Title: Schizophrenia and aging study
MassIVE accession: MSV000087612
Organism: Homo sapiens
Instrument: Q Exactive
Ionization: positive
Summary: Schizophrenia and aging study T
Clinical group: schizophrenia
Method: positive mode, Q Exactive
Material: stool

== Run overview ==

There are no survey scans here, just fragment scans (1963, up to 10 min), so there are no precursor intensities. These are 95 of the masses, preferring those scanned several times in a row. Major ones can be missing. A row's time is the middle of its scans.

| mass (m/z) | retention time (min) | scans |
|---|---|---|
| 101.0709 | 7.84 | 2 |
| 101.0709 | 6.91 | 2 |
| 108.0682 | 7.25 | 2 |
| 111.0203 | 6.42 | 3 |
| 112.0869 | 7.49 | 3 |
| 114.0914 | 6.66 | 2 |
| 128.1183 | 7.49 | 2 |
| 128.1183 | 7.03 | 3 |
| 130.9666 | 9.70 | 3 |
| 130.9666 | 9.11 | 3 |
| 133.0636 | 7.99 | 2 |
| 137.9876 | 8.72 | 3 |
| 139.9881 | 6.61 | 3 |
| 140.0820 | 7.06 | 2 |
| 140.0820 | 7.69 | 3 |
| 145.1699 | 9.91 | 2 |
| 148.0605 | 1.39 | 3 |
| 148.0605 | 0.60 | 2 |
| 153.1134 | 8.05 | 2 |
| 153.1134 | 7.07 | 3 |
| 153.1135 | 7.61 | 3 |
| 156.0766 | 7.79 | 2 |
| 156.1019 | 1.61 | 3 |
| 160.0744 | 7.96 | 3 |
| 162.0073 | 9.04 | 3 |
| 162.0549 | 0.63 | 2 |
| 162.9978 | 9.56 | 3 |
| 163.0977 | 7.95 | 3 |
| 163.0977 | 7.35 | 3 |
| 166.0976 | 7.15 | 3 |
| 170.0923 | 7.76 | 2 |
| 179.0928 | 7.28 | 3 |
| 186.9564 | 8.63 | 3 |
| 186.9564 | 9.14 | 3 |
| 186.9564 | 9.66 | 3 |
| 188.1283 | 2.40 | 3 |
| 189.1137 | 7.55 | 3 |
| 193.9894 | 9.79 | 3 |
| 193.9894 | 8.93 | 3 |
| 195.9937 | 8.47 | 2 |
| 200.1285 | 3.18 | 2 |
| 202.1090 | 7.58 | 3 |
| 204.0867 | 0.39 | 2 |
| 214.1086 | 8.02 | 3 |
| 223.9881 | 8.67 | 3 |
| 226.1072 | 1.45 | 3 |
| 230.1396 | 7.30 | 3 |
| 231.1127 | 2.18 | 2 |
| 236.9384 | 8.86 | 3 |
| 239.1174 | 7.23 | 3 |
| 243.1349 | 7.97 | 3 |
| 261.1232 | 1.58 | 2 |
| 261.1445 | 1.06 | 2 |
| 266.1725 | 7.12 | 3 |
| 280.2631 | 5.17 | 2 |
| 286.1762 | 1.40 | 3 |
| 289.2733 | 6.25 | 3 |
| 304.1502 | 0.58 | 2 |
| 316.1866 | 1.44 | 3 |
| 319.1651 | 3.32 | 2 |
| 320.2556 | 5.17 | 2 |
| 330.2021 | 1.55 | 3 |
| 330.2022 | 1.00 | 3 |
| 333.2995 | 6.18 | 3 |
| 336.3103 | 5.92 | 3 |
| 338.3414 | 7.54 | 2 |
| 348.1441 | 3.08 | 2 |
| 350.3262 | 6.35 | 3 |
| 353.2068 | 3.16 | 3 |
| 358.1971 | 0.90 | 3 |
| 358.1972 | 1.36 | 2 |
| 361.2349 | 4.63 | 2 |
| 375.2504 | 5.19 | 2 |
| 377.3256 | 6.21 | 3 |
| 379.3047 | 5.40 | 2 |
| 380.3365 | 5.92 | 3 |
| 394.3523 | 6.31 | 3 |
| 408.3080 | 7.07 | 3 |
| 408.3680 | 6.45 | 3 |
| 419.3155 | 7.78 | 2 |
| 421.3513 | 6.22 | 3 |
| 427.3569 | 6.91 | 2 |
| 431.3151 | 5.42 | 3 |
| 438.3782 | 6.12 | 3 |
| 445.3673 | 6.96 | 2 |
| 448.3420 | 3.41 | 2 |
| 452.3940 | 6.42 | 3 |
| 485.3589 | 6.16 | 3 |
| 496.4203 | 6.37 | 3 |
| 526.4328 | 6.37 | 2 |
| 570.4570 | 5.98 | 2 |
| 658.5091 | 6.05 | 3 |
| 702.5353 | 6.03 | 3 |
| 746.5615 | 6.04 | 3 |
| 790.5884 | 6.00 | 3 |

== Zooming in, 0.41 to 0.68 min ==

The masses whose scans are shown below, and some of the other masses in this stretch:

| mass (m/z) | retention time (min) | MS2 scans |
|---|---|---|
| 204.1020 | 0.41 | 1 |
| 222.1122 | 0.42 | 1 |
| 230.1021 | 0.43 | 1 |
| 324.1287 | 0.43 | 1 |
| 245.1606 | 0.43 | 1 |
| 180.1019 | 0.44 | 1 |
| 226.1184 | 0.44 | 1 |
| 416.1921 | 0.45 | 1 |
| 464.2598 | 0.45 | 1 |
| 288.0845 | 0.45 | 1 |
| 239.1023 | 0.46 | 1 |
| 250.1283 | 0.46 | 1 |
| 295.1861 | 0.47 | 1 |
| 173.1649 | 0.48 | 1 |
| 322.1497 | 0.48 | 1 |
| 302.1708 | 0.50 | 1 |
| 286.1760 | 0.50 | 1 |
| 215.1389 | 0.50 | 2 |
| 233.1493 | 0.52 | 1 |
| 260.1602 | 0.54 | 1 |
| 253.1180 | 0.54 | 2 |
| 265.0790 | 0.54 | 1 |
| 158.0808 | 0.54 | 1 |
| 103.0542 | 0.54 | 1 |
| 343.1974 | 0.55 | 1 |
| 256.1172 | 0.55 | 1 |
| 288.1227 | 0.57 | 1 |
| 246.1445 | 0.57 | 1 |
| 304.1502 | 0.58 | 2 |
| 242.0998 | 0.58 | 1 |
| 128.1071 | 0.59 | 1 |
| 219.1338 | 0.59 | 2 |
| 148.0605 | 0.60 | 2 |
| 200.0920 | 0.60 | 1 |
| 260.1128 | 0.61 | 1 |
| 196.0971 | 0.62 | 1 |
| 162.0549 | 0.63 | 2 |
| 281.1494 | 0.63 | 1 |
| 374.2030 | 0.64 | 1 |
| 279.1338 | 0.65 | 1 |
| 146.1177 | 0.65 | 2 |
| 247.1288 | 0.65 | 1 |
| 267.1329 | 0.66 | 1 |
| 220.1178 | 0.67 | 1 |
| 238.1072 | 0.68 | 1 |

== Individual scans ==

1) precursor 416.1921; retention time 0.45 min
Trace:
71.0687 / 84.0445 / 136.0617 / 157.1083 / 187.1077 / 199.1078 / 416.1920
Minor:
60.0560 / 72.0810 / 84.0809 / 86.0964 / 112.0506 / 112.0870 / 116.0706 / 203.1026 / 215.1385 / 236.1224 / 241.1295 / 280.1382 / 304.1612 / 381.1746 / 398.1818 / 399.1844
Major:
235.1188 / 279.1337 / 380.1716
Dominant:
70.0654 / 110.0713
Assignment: Tentatively NC(Cc1cnc[nH]1)C(=O)N1CCCC1C(=O)NC(Cc1ccc(O)cc1)C(=O)O or a related isomer (C20H25N5O5, [M+H]+).
Peak formulas, by exact mass: 416.1920: C20H26N5O5+ (precursor); 398.1818: C20H24N5O4+; 380.1716: C20H22N5O3+; 279.1337: C14H19N2O4+; 241.1295: C10H17N4O3+; 235.1188: C11H15N4O2+; 215.1385: C10H19N2O3+; 203.1026: C8H15N2O4+; 187.1077: C8H15N2O3+; 116.0706: C5H10NO2+; 112.0870: C5H10N3+; 112.0506: C4H6N3O+; 110.0713: C5H8N3+; 86.0964: C5H12N+; 84.0809: C5H10N+; 72.0810: C4H10N+; 70.0654: C4H8N+

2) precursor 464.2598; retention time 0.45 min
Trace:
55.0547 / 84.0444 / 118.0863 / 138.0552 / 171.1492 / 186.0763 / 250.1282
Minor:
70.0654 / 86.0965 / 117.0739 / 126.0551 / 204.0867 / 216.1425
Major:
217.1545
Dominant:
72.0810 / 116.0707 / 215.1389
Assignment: By mass alone: 126.0551 C6H8NO2+, 116.0707 C5H10NO2+, 86.0965 C5H12N+, 72.0810 C4H10N+, 70.0654 C4H8N+. Candidate ion formulas, none certain: C20H38N3O9+, score 0.23. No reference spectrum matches.

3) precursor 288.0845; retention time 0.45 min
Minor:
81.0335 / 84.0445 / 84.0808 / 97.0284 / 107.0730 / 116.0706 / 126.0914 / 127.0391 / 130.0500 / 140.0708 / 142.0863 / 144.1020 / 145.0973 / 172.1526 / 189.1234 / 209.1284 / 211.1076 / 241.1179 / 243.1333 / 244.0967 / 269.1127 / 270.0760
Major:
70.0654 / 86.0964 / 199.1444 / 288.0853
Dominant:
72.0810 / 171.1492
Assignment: Tentative composition C13H15NNaO5+. This ion alone may not settle the call.
Peak formulas, by exact mass: 288.0853: C13H15NNaO5+ (precursor); 142.0863: C7H12NO2+; 140.0708: C7H10NO2+; 130.0500: C5H8NO3+; 127.0391: C6H7O3+; 126.0914: C7H12NO+; 116.0706: C5H10NO2+; 97.0284: C5H5O2+; 86.0964: C5H12N+; 84.0808: C5H10N+; 84.0445: C4H6NO+; 81.0335: C5H5O+; 72.0810: C4H10N+; 70.0654: C4H8N+

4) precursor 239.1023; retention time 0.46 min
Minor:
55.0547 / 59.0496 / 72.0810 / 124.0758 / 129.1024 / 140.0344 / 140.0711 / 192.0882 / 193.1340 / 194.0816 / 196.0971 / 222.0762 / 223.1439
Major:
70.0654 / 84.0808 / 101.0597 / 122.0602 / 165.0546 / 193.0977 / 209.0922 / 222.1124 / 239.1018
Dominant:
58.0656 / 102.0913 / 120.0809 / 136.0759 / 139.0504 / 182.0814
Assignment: Likely Gly-Tyr, NCC(=O)NC(Cc1ccc(O)cc1)C(=O)O or a close isomer (C11H14N2O4, [M+H]+).
Peak formulas, by exact mass: 239.1018: C11H15N2O4+ (precursor); 222.0762: C11H12NO4+; 209.0922: C10H13N2O3+; 196.0971: C10H14NO3+; 194.0816: C10H12NO3+; 193.0977: C10H13N2O2+; 182.0814: C9H12NO3+; 165.0546: C9H9O3+; 140.0711: C7H10NO2+; 140.0344: C6H6NO3+; 139.0504: C6H7N2O2+; 136.0759: C8H10NO+; 124.0758: C7H10NO+; 122.0602: C7H8NO+; 120.0809: C8H10N+; 102.0913: C5H12NO+; 101.0597: C5H9O2+; 84.0808: C5H10N+; 72.0810: C4H10N+; 70.0654: C4H8N+; 59.0496: C3H7O+; 58.0656: C3H8N+; 55.0547: C4H7+

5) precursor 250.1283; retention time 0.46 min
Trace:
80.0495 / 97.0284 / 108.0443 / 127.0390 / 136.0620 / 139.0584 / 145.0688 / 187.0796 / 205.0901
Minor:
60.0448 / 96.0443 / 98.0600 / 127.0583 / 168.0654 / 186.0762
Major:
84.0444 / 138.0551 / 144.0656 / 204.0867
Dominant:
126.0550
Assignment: Likely CCOC1OC(CO)C(O)C(O)C1NC(C)=O (C10H19NO6, [M+H]+).
Chance of each structure for C10H19NO6 [M+H]+: 71% CCOC1OC(CO)C(O)C(O)C1NC(C)=O; 29% not listed
Peak formulas, by exact mass: 204.0867: C8H14NO5+ HexNAc oxonium; 186.0762: C8H12NO4+; 168.0654: C8H10NO3+; 144.0656: C6H10NO3+; 138.0551: C7H8NO2+; 126.0550: C6H8NO2+; 98.0600: C5H8NO+; 96.0443: C5H6NO+; 84.0444: C4H6NO+; 60.0448: C2H6NO+

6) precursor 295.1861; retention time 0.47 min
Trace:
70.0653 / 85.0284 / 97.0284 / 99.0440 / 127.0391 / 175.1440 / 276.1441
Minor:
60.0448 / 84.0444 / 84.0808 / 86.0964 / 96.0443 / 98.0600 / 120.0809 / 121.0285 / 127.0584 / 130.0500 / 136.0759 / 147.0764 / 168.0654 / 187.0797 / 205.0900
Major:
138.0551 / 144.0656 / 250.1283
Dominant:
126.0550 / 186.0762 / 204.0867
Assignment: Likely formula C12H23NO6 ([M+NH4]+, ion C12H27N2O6+).
Chance of each structure for C12H23NO6 [M+NH4]+: 9% CCC(C)OC1OC(CO)C(O)C(O)C1NC(C)=O; 9% CCCCOC1OC(CO)C(O)C(O)C1NC(C)=O; 9% tert-Butyl 2-acetamido-2-deoxy-b-glucopyranoside, CC(=O)NC1C(OC(C)(C)C)OC(CO)C(O)C1O; 73% not listed
Peak formulas, by exact mass: 250.1283: C10H20NO6+; 175.1440: C8H19N2O2+; 147.0764: C5H11N2O3+; 144.0656: C6H10NO3+; 138.0551: C7H8NO2+; 136.0759: C8H10NO+; 130.0500: C5H8NO3+; 127.0391: C6H7O3+; 126.0550: C6H8NO2+; 121.0285: C7H5O2+; 120.0809: C8H10N+; 99.0440: C5H7O2+; 98.0600: C5H8NO+; 97.0284: C5H5O2+; 96.0443: C5H6NO+; 86.0964: C5H12N+; 84.0808: C5H10N+; 84.0444: C4H6NO+; 60.0448: C2H6NO+

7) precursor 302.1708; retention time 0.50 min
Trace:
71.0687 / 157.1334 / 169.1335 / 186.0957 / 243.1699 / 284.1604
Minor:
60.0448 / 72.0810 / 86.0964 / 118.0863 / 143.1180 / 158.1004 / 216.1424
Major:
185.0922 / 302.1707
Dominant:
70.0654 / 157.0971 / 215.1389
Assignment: Likely Ser-Pro-Val, CC(C)C(NC(=O)C1CCCN1C(=O)C(N)CO)C(=O)O or a close isomer (C13H23N3O5, [M+H]+). Likely class: Carboxylic acids and derivatives.
Peak formulas, by exact mass: 302.1707: C13H24N3O5+ (precursor); 215.1389: C10H19N2O3+; 185.0922: C8H13N2O3+; 157.0971: C7H13N2O2+; 143.1180: C7H15N2O+; 118.0863: C5H12NO2+; 86.0964: C5H12N+; 72.0810: C4H10N+; 70.0654: C4H8N+; 60.0448: C2H6NO+

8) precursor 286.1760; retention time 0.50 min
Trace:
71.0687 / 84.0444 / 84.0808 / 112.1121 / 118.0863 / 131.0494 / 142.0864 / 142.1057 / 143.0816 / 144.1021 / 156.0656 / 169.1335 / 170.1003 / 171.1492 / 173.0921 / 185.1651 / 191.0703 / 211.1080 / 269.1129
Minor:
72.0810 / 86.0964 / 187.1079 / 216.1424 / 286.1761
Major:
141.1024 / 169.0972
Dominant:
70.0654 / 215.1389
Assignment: Tentatively Ala-Pro-Val, CC(N)C(=O)N1CCCC1C(=O)NC(C(=O)O)C(C)C or a related isomer (C13H23N3O4, [M+H]+).
Peak formulas, by exact mass: 286.1761: C13H24N3O4+ (precursor); 215.1389: C10H19N2O3+; 187.1079: C8H15N2O3+; 169.0972: C8H13N2O2+; 141.1024: C7H13N2O+; 112.1121: C7H14N+; 86.0964: C5H12N+; 72.0810: C4H10N+; 70.0654: C4H8N+

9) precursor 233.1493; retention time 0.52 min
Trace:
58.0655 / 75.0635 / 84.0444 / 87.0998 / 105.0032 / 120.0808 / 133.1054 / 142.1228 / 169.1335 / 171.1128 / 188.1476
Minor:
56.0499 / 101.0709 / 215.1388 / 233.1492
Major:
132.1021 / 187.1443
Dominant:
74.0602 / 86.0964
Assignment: Likely formula C10H20N2O4 ([M+H]+, ion C10H21N2O4+). Likely class: Carboxylic acids and derivatives.
Peak formulas, by exact mass: 233.1492: C10H21N2O4+ (precursor); 215.1388: C10H19N2O3+; 187.1443: C9H19N2O2+; 132.1021: C6H14NO2+; 101.0709: C4H9N2O+; 86.0964: C5H12N+; 74.0602: C3H8NO+; 56.0499: C3H6N+

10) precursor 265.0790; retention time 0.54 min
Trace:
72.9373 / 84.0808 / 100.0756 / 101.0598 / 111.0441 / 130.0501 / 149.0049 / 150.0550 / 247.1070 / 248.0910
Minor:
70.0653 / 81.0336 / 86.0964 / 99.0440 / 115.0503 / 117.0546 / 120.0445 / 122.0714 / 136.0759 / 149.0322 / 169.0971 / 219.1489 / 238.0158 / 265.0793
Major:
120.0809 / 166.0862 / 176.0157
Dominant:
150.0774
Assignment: Tentatively Thymidine, Cc1cn(C2CC(O)C(CO)O2)c(=O)[nH]c1=O (C10H14N2O5, [M+Na]+).
Chance of each structure for C10H14N2O5 [M+Na]+: 58% Thymidine, Cc1cn(C2CC(O)C(CO)O2)c(=O)[nH]c1=O; 42% not listed
Peak formulas, by exact mass: 265.0793: C10H14N2NaO5+ (precursor); 169.0971: C8H13N2O2+; 166.0862: C9H12NO2+; 149.0322: C5H6N2NaO2+; 136.0759: C8H10NO+; 120.0809: C8H10N+; 120.0445: C7H6NO+; 117.0546: C5H9O3+; 115.0503: C4H7N2O2+; 101.0598: C5H9O2+; 99.0440: C5H7O2+; 86.0964: C5H12N+; 84.0808: C5H10N+; 81.0336: C5H5O+; 70.0653: C4H8N+

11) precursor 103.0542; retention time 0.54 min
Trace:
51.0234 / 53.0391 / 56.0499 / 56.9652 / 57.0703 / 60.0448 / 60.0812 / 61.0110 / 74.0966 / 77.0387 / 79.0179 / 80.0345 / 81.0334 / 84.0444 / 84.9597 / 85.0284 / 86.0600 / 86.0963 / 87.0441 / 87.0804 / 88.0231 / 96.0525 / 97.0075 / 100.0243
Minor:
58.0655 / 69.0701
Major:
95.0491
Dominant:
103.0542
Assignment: The ion is C8H7+. This ion alone may not settle the call.

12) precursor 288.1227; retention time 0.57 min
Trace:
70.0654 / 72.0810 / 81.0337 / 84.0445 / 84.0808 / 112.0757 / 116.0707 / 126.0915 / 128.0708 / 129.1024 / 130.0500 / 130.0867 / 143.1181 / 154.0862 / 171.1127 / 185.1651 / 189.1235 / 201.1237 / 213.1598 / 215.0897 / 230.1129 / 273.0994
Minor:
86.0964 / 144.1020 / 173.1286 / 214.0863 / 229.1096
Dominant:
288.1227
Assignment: Tentative composition C16H18NO4+.
Peak formulas, by exact mass: 288.1227: C16H18NO4+ (precursor); 273.0994: C15H15NO4+•; 229.1096: C14H15NO2+•; 214.0863: C13H12NO2+; 154.0862: C8H12NO2+; 130.0867: C6H12NO2+; 130.0500: C5H8NO3+; 128.0708: C6H10NO2+; 126.0915: C7H12NO+; 116.0707: C5H10NO2+; 112.0757: C6H10NO+; 86.0964: C5H12N+; 84.0808: C5H10N+; 84.0445: C4H6NO+; 81.0337: C5H5O+; 72.0810: C4H10N+; 70.0654: C4H8N+

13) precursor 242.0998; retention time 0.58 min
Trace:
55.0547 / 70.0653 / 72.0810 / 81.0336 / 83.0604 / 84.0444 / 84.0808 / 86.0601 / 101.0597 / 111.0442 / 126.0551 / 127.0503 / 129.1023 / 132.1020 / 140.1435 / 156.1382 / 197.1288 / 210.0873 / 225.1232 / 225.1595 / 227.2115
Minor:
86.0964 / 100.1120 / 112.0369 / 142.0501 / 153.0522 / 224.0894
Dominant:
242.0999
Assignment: Tentatively pantothenic acid, CC(C)(CO)C(O)C(=O)NCCC(=O)O (C9H17NO5, [M+Na]+).
Chance of each structure for C9H17NO5 [M+Na]+: 63% pantothenic acid, CC(C)(CO)C(O)C(=O)NCCC(=O)O; 37% not listed
Peak formulas, by exact mass: 242.0999: C9H17NNaO5+ (precursor); 224.0894: C9H15NNaO4+; 153.0522: C6H10NaO3+; 142.0501: C6H8NO3+; 132.1020: C6H14NO2+; 126.0551: C6H8NO2+; 112.0369: C3H7NNaO2+; 111.0442: C6H7O2+; 101.0597: C5H9O2+; 100.1120: C6H14N+; 86.0964: C5H12N+; 86.0601: C4H8NO+; 84.0808: C5H10N+; 84.0444: C4H6NO+; 81.0336: C5H5O+; 72.0810: C4H10N+; 70.0653: C4H8N+; 55.0547: C4H7+

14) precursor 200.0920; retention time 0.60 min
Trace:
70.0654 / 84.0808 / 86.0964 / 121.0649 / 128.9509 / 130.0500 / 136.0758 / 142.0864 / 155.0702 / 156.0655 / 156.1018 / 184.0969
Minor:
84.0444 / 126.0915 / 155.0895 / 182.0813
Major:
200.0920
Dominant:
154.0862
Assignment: Tentative composition C9H14NO4+.
Peak formulas, by exact mass: 200.0920: C9H14NO4+ (precursor); 182.0813: C9H12NO3+; 156.1018: C8H14NO2+; 154.0862: C8H12NO2+; 130.0500: C5H8NO3+; 126.0915: C7H12NO+; 86.0964: C5H12N+; 84.0444: C4H6NO+

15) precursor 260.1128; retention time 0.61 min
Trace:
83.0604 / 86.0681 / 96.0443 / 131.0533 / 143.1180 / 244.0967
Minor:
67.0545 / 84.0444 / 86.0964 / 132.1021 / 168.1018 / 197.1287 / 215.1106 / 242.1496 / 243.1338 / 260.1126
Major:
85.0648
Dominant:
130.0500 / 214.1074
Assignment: Likely formula C11H17NO6 ([M+H]+, ion C11H18NO6+).
Peak formulas, by exact mass: 260.1126: C11H18NO6+ (precursor); 214.1074: C10H16NO4+; 168.1018: C9H14NO2+; 132.1021: C6H14NO2+; 130.0500: C5H8NO3+; 86.0964: C5H12N+; 85.0648: C5H9O+; 84.0444: C4H6NO+; 67.0545: C5H7+

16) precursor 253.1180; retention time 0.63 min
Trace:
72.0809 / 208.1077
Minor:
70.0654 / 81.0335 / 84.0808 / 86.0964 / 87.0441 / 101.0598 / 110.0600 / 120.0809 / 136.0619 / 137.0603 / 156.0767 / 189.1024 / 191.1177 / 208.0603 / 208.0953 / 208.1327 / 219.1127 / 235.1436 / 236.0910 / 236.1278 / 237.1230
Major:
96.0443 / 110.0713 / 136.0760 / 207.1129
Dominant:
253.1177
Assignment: Likely formula C12H16N2O4 ([M+H]+, ion C12H17N2O4+).
Peak formulas, by exact mass: 253.1177: C12H17N2O4+ (precursor); 236.0910: C12H14NO4+; 208.0603: C10H10NO4+; 207.1129: C11H15N2O2+; 191.1177: C11H15N2O+; 189.1024: C11H13N2O+; 137.0603: C8H9O2+; 136.0760: C8H10NO+; 120.0809: C8H10N+; 110.0600: C6H8NO+; 101.0598: C5H9O2+; 96.0443: C5H6NO+; 87.0441: C4H7O2+; 86.0964: C5H12N+; 84.0808: C5H10N+; 81.0335: C5H5O+; 72.0809: C4H10N+; 70.0654: C4H8N+

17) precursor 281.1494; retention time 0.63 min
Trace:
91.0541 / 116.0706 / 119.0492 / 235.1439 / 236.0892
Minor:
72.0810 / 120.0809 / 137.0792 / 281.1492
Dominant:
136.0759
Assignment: Tentatively Val-Tyr, CC(C)C(N)C(=O)NC(Cc1ccc(O)cc1)C(=O)O or a related isomer (C14H20N2O4, [M+H]+).
Chance of each structure for C14H20N2O4 [M+H]+: 22% Val-Tyr, CC(C)C(N)C(=O)NC(Cc1ccc(O)cc1)C(=O)O; 5% Tyrosyl-Valine, CC(C)C(NC(=O)C(N)Cc1ccc(O)cc1)C(=O)O; 73% not listed
Peak formulas, by exact mass: 281.1492: C14H21N2O4+ (precursor); 136.0759: C8H10NO+; 120.0809: C8H10N+; 119.0492: C8H7O+; 116.0706: C5H10NO2+; 72.0810: C4H10N+

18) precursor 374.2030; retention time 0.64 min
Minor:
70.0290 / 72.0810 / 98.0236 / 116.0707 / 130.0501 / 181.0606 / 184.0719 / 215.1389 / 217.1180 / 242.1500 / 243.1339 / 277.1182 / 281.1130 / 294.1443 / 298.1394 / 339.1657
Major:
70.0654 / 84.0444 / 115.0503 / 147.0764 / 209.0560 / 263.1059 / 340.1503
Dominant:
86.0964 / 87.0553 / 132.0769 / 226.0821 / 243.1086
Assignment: Likely formula C15H27N5O6 ([M+H]+, ion C15H28N5O6+).
Chance of each structure for C15H27N5O6 [M+H]+: 9% Asn-Gln-Ile, CCC(C)C(NC(=O)C(CCC(N)=O)NC(=O)C(N)CC(N)=O)C(=O)O; 7% Asn-Gln-Leu, CC(C)CC(NC(=O)C(CCC(N)=O)NC(=O)C(N)CC(N)=O)C(=O)O; 84% not listed
Peak formulas, by exact mass: 339.1657: C15H23N4O5+; 298.1394: C13H20N3O5+; 294.1443: C14H20N3O4+; 281.1130: C13H17N2O5+; 277.1182: C14H17N2O4+; 243.1339: C11H19N2O4+; 243.1086: C9H15N4O4+; 242.1500: C11H20N3O3+; 226.0821: C9H12N3O4+; 217.1180: C9H17N2O4+; 215.1389: C10H19N2O3+; 184.0719: C7H10N3O3+; 181.0606: C8H9N2O3+; 147.0764: C5H11N2O3+; 132.0769: C4H10N3O2+; 130.0501: C5H8NO3+; 116.0707: C5H10NO2+; 115.0503: C4H7N2O2+; 98.0236: C4H4NO2+; 87.0553: C3H7N2O+; 86.0964: C5H12N+; 84.0444: C4H6NO+; 72.0810: C4H10N+; 70.0654: C4H8N+; 70.0290: C3H4NO+

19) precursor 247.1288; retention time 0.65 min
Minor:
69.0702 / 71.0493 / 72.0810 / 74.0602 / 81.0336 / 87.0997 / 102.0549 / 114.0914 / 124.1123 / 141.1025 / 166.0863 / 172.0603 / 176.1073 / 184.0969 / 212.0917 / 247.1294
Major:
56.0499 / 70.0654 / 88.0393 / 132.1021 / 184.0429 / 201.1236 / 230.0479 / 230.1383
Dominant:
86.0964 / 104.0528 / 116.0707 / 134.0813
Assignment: The ion is C10H19N2O5+. Likely class: Carboxylic acids and derivatives.
Peak formulas, by exact mass: 247.1294: C10H19N2O5+ (precursor); 212.0917: C10H14NO4+; 201.1236: C9H17N2O3+; 184.0969: C9H14NO3+; 172.0603: C7H10NO4+; 166.0863: C9H12NO2+; 141.1025: C7H13N2O+; 134.0813: C5H12NO3+; 132.1021: C6H14NO2+; 124.1123: C8H14N+; 116.0707: C5H10NO2+; 114.0914: C6H12NO+; 102.0549: C4H8NO2+; 88.0393: C3H6NO2+; 86.0964: C5H12N+; 81.0336: C5H5O+; 74.0602: C3H8NO+; 72.0810: C4H10N+; 71.0493: C4H7O+; 70.0654: C4H8N+; 69.0702: C5H9+; 56.0499: C3H6N+

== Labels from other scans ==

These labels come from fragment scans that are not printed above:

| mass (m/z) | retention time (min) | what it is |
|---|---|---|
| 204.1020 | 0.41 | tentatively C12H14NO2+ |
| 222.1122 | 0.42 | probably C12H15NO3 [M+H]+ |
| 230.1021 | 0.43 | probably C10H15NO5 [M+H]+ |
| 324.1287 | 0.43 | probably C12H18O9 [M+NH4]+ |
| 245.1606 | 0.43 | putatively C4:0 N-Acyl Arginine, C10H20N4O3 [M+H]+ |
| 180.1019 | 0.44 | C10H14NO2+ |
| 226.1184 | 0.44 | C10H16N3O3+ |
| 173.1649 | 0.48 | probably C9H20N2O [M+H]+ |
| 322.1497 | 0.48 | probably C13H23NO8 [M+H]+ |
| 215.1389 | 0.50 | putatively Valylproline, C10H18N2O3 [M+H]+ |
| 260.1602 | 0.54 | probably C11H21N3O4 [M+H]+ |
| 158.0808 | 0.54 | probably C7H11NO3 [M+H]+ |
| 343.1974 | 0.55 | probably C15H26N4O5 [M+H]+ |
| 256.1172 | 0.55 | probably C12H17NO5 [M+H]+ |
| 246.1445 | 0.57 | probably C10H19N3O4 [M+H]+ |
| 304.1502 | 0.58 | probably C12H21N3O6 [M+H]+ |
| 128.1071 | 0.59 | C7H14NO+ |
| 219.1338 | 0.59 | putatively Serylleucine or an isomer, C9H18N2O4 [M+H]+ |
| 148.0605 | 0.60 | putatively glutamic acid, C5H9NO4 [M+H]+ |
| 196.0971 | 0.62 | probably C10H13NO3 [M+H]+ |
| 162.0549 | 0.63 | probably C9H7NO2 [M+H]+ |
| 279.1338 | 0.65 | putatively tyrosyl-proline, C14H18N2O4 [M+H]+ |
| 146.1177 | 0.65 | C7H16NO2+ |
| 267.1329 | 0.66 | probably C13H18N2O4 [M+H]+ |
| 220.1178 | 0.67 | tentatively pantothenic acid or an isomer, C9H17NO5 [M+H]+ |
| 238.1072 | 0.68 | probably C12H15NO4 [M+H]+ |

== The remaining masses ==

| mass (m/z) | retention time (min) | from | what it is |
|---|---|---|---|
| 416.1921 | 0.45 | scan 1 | tentatively NC(Cc1cnc[nH]1)C(=O)N1CCCC1C(=O)NC(Cc1ccc(O)cc1)C(=O)O or an isomer, C20H25N5O5 [M+H]+ |
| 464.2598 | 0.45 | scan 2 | unknown |
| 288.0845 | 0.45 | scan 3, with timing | tentatively C13H15NNaO5+, though it may just be [M+K]+ of the molecule that gives 250.1283 (likely CCOC1OC(CO)C(O)C(O)C1NC(C)=O) |
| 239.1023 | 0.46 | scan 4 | likely Gly-Tyr or an isomer, C11H14N2O4 [M+H]+ |
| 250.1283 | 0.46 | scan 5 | likely CCOC1OC(CO)C(O)C(O)C1NC(C)=O, C10H19NO6 [M+H]+ |
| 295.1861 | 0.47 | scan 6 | probably C12H23NO6 [M+NH4]+ |
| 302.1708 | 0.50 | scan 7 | likely Ser-Pro-Val or an isomer, C13H23N3O5 [M+H]+ |
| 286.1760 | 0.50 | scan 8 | tentatively Ala-Pro-Val or an isomer, C13H23N3O4 [M+H]+ |
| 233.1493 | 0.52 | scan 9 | probably C10H20N2O4 [M+H]+ |
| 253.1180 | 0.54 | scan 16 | probably C12H16N2O4 [M+H]+ |
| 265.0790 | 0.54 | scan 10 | tentatively Thymidine, C10H14N2O5 [M+Na]+ |
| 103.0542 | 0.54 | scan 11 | probably C8H7+ |
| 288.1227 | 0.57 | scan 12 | tentatively C16H18NO4+ |
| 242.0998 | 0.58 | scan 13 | tentatively pantothenic acid, C9H17NO5 [M+Na]+ |
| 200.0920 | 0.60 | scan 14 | tentatively C9H14NO4+ |
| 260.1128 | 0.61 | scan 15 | probably C11H17NO6 [M+H]+ |
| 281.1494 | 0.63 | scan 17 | tentatively Val-Tyr or an isomer, C14H20N2O4 [M+H]+ |
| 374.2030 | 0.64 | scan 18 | probably C15H27N5O6 [M+H]+ |
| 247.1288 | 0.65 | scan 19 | C10H19N2O5+ |